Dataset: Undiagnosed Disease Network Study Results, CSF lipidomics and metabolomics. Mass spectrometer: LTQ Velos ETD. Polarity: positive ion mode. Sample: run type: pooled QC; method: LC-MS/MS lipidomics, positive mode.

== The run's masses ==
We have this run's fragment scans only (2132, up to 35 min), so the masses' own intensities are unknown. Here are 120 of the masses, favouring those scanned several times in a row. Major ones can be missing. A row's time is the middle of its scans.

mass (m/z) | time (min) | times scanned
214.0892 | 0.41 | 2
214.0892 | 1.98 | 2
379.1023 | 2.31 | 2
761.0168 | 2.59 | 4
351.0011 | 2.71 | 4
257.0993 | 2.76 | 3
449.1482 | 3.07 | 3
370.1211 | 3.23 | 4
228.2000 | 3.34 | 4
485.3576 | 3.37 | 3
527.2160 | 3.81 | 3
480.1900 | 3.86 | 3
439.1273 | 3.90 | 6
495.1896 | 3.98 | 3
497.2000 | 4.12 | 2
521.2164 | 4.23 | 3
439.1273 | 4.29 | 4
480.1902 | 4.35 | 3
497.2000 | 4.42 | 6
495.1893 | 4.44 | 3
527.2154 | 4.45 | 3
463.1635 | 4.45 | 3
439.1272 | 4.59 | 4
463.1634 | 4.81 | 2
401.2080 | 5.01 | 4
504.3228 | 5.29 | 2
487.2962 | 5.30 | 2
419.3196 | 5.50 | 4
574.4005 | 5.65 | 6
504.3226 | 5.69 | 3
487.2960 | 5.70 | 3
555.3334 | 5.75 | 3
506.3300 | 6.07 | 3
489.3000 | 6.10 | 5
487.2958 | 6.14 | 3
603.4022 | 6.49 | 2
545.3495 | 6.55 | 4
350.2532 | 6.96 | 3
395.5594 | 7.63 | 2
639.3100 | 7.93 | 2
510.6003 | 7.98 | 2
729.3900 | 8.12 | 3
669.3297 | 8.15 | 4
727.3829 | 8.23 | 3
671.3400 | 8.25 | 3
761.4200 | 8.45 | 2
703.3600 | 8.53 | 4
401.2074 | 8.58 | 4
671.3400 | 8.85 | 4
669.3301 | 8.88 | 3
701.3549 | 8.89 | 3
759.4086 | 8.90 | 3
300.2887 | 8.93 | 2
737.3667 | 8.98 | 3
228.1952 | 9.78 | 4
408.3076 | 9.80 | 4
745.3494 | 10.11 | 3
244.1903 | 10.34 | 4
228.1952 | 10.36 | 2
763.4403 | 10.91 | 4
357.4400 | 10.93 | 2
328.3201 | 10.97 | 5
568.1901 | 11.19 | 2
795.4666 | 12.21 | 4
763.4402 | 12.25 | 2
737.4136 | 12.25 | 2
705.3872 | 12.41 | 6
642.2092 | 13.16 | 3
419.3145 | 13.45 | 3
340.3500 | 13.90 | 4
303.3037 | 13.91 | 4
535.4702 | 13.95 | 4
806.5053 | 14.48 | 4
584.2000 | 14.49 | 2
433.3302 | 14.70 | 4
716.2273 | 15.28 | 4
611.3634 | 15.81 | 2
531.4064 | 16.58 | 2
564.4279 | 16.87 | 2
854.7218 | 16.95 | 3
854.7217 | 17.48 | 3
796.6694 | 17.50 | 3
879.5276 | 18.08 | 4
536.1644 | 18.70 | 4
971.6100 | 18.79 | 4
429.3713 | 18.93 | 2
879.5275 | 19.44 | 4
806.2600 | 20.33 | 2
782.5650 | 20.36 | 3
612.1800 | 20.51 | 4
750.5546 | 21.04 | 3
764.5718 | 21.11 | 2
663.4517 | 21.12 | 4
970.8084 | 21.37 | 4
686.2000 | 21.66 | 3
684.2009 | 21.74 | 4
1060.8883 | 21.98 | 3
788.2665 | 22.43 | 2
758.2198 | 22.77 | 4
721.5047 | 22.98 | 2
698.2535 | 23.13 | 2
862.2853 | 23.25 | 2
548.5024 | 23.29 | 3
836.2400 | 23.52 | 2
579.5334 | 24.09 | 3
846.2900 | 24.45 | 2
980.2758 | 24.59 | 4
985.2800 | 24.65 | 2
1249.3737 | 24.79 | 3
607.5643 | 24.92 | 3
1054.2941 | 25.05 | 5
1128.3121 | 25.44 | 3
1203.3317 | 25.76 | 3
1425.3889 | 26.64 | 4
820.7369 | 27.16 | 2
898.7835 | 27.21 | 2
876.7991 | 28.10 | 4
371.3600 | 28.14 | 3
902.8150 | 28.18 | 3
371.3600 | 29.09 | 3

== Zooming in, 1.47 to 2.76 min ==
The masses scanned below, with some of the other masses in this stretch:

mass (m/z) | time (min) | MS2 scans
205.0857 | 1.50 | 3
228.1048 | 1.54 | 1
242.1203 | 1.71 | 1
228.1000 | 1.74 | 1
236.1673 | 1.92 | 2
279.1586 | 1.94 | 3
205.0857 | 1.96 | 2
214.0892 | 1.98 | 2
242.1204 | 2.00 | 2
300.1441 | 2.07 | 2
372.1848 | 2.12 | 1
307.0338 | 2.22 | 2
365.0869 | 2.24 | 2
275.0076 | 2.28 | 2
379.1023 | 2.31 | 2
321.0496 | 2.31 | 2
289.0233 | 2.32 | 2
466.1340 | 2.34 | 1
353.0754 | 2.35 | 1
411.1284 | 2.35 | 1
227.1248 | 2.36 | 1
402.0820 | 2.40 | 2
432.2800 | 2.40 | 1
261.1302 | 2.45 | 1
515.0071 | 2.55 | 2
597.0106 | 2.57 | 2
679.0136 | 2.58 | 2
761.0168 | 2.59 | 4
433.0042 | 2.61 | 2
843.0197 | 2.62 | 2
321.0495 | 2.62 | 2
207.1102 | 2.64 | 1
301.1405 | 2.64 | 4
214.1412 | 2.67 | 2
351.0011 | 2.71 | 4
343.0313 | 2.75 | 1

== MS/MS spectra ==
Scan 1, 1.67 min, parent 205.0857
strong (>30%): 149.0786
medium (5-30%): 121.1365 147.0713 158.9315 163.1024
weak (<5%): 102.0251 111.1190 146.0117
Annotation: Ion formula probably C12H13O3+. A better scan would help confirm this. Much of the strong signal is not assigned to this ion.

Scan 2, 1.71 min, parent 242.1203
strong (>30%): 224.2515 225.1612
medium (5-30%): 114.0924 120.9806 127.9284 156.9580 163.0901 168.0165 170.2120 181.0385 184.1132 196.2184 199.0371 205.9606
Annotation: Ion formula probably C12H20NO2S+. A better scan would help confirm this. Much of the strong signal is not assigned to this ion.

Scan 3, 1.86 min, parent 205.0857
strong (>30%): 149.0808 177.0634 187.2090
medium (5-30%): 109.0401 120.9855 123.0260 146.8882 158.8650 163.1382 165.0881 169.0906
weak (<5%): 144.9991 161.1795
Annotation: Ion formula probably C12H13O3+. A better scan would help confirm this. Much of the strong signal is not assigned to this ion.

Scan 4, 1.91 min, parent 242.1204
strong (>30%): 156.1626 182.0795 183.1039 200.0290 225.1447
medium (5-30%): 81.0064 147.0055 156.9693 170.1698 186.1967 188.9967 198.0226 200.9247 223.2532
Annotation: Ion formula probably C12H20NO2S+. A better scan would help confirm this. Much of the strong signal is not assigned to this ion.

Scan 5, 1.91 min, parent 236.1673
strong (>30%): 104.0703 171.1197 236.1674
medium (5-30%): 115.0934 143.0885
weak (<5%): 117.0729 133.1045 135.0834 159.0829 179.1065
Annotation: Tentative formulas, best first: C11H26NO2S+ 0.89. If right, neutral C11H25NO2S, [M+H]+. Under C11H26NO2S+: fragments: 171.1197 C10H19S+, 143.0885 C8H15S+, 117.0729 C6H13S+, 104.0703 C4H10NO2+.

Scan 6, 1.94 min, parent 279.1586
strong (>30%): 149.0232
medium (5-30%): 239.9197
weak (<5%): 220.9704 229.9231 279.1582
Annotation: Likely formula C16H22O4 ([M+H]+, ion C16H23O4+). Class: Benzene and substituted derivatives.
Annotated peaks:
  279.1582 C16H23O4+ precursor
  149.0232 C8H5O3+

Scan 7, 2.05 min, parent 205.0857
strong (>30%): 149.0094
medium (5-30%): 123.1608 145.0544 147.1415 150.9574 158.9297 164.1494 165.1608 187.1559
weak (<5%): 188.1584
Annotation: Ion formula probably C12H13O3+. A better scan would help confirm this. Much of the strong signal is not assigned to this ion.

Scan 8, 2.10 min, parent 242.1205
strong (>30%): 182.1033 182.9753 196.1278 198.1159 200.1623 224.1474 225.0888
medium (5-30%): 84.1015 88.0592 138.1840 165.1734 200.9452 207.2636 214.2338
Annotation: Ion formula probably C12H20NO2S+. A better scan would help confirm this. Much of the strong signal is not assigned to this ion.

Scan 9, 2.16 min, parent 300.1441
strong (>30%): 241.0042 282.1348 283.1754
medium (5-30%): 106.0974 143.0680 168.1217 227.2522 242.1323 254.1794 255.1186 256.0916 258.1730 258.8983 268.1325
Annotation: Losses from the precursor: H2O to 282.1348. Low-mass fragments fit 106.0974 C3H12N3O+.

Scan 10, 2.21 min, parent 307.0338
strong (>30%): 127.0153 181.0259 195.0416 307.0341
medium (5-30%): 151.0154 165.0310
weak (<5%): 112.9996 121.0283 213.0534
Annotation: Ion formula probably C7H17O9P2+. Another ion of the same compound would help confirm this.
Annotated peaks:
  307.0341 C7H17O9P2+ precursor
  195.0416 C6H12O5P+
  181.0259 C5H10O5P+
  165.0310 C5H10O4P+
  151.0154 C4H8O4P+
  127.0153 C2H8O4P+

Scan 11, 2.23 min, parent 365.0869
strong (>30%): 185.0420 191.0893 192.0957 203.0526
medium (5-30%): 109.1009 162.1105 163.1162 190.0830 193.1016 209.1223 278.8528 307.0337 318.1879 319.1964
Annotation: Low-mass fragments fit 109.1009 C8H13+.

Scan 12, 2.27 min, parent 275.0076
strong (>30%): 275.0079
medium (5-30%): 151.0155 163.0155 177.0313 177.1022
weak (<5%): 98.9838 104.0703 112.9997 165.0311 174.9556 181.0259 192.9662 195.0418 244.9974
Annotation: Losses from the precursor: CH2O to 244.9974, HPO3 to 195.0418, H3PO4 to 177.0313.

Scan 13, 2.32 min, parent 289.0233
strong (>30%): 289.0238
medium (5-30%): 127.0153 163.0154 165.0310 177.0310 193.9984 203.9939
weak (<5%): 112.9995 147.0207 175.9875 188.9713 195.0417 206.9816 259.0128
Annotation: Likely COP1(=O)OCC2(CO1)COP(=O)(OC)OC2 (C7H14O8P2, [M+H]+).
Chance of each structure for C7H14O8P2 [M+H]+:
  0.77 COP1(=O)OCC2(CO1)COP(=O)(OC)OC2
  0.23 something else
Annotated peaks:
  289.0238 C7H15O8P2+ precursor
  259.0128 C6H13O7P2+ loss of CH2O
  206.9816 C2H9O7P2+ loss of C5H6O
  195.0417 C6H12O5P+ loss of CH3O3P
  188.9713 C2H7O6P2+
  177.0310 C6H10O4P+
  175.9875 C5H5O5P+•
  165.0310 C5H10O4P+
  163.0154 C5H8O4P+
  147.0207 C5H8O3P+
  127.0153 C2H8O4P+
  112.9995 CH6O4P+

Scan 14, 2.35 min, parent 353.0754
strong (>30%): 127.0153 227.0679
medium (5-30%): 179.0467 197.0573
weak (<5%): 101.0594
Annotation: Likely formula C9H22O10P2 ([M+H]+, ion C9H23O10P2+).
Chance of each structure for C9H22O10P2 [M+H]+:
  0.18 COP(=O)(OC)OCC(CO)(CO)COP(=O)(OC)OC (in silico)
  0.82 something else
Annotated peaks:
  227.0679 C7H16O6P+
  197.0573 C6H14O5P+
  179.0467 C6H12O4P+
  127.0153 C2H8O4P+

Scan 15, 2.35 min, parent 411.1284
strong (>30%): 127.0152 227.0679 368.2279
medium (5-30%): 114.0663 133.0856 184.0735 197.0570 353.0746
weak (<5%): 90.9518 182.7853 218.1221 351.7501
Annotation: Low-mass fragments fit 133.0856 C6H13O3+, 114.0663 C4H8N3O+.

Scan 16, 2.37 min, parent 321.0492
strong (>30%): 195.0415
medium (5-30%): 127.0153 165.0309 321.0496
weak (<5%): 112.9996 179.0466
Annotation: Tentative formulas, best first: C8H19O9P2+ 0.78; C14H15ClNaO5+ 0.16. If right, neutral C8H18O9P2, [M+H]+. Under C8H19O9P2+: assigned ions: 195.0415 C6H12O5P+, 165.0309 C5H10O4P+, 127.0153 C2H8O4P+.

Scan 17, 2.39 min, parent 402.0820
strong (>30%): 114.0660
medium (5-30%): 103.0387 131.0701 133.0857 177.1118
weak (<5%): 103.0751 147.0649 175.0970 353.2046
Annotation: Low-mass fragments fit 133.0857 C6H13O3+, 131.0701 C6H11O3+, 114.0660 C4H8N3O+, 103.0387 C4H7O3+. Commonly read as 133.0857 (polyethylene glycol unit), though other structures fit.

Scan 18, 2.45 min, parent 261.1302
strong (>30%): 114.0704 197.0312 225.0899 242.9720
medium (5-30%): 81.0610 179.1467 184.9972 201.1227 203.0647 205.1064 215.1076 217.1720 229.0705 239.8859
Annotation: The ion is C10H22NaO6+. Another ion of the same compound would help confirm this. Much of the strong signal is not assigned to this ion.

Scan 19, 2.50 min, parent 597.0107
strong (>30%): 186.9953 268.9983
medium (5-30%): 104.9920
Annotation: Likely salt cluster ion: C14H21O14Na8+.

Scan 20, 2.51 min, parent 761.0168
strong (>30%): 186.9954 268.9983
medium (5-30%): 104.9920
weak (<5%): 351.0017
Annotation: Likely salt cluster ion: C18H27O18Na10+.

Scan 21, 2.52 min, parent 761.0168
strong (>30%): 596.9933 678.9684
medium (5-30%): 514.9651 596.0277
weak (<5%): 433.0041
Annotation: Likely salt cluster ion: C18H27O18Na10+. A better scan would help confirm this.

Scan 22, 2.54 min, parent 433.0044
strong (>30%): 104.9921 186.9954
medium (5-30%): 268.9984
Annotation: Likely salt cluster ion: C10H15O10Na6+.

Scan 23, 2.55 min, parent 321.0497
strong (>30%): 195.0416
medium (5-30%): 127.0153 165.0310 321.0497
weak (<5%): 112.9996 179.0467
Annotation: Tentative formulas, best first: C8H19O9P2+ 0.27.

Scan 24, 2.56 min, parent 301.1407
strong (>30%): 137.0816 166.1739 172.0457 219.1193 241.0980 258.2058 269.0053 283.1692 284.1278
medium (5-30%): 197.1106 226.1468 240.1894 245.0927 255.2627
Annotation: Ion formula probably C16H22NaO4+. A better scan would help confirm this.

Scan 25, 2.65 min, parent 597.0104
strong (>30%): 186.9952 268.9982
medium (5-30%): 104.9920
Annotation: Likely salt cluster ion: C14H21O14Na8+.

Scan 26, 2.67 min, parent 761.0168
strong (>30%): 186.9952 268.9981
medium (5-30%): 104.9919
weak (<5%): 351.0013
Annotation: Likely salt cluster ion: C18H27O18Na10+.

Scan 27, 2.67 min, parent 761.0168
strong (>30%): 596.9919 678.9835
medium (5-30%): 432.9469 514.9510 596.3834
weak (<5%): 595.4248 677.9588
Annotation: Likely salt cluster ion: C18H27O18Na10+. A better scan would help confirm this.

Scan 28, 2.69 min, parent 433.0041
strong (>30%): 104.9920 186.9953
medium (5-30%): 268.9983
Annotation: Likely salt cluster ion: C10H15O10Na6+.

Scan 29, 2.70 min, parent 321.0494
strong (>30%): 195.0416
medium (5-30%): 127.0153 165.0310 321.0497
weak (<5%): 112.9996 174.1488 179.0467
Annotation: Tentative formulas, best first: C8H19O9P2+ 0.56; C14H15ClNaO5+ 0.14. If right, neutral C8H18O9P2, [M+H]+. Under C8H19O9P2+: assigned product ions: 195.0416 C6H12O5P+, 165.0310 C5H10O4P+, 127.0153 C2H8O4P+.

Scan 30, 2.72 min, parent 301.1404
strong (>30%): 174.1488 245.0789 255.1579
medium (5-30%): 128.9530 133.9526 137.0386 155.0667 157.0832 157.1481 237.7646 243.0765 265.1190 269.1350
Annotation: Losses from the precursor: 2 H2O to 265.1190, C4H8 to 245.0789. Low-mass fragments fit 174.1488 C9H20NO2+.

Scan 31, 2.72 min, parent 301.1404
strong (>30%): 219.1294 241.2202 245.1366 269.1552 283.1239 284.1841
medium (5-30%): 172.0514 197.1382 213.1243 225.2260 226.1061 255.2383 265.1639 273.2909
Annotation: Ion formula probably C16H22NaO4+. A better scan would help confirm this.

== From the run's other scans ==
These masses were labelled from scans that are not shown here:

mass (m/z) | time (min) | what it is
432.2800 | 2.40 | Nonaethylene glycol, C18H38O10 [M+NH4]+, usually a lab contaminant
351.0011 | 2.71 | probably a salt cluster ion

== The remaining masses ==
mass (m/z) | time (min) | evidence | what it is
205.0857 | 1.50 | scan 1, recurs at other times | tentatively C12H13O3+ (the spectrum may be mixed) (perhaps background, or a peak's tail)
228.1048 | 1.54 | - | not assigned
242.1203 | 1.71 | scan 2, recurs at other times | tentatively C12H20NO2S+ (the spectrum may be mixed) (perhaps background, or a peak's tail)
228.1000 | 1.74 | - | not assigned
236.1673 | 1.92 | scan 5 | not assigned
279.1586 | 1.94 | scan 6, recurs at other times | probably C16H22O4 [M+H]+ (perhaps background, or a peak's tail)
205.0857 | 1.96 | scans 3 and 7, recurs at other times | tentatively C12H13O3+ (the spectrum may be mixed) (perhaps background, or a peak's tail)
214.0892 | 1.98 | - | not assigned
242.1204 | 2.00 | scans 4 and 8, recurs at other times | tentatively C12H20NO2S+ (the spectrum may be mixed) (perhaps background, or a peak's tail)
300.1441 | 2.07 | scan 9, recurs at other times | not assigned (perhaps background, or a peak's tail)
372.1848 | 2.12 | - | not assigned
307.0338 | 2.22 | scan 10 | tentatively C7H17O9P2+
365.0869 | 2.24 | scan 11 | not assigned
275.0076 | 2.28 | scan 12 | not assigned
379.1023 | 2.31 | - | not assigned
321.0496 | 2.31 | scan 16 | not assigned
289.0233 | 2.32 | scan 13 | likely COP1(=O)OCC2(CO1)COP(=O)(OC)OC2, C7H14O8P2 [M+H]+, usually a lab contaminant
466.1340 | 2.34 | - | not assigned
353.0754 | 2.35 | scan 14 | probably C9H22O10P2 [M+H]+
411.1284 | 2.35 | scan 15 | not assigned
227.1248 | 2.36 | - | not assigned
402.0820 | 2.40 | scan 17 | not assigned
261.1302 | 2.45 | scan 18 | probably C10H22NaO6+ (the spectrum may be mixed)
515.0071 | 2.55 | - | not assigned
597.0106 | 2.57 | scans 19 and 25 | probably a salt cluster ion
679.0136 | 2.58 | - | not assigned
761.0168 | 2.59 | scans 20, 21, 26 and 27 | probably a salt cluster ion
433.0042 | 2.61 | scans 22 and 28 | probably a salt cluster ion
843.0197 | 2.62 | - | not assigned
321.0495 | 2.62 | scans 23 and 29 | not assigned
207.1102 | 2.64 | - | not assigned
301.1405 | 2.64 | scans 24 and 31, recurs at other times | tentatively C16H22NaO4+ (perhaps background, or a peak's tail)
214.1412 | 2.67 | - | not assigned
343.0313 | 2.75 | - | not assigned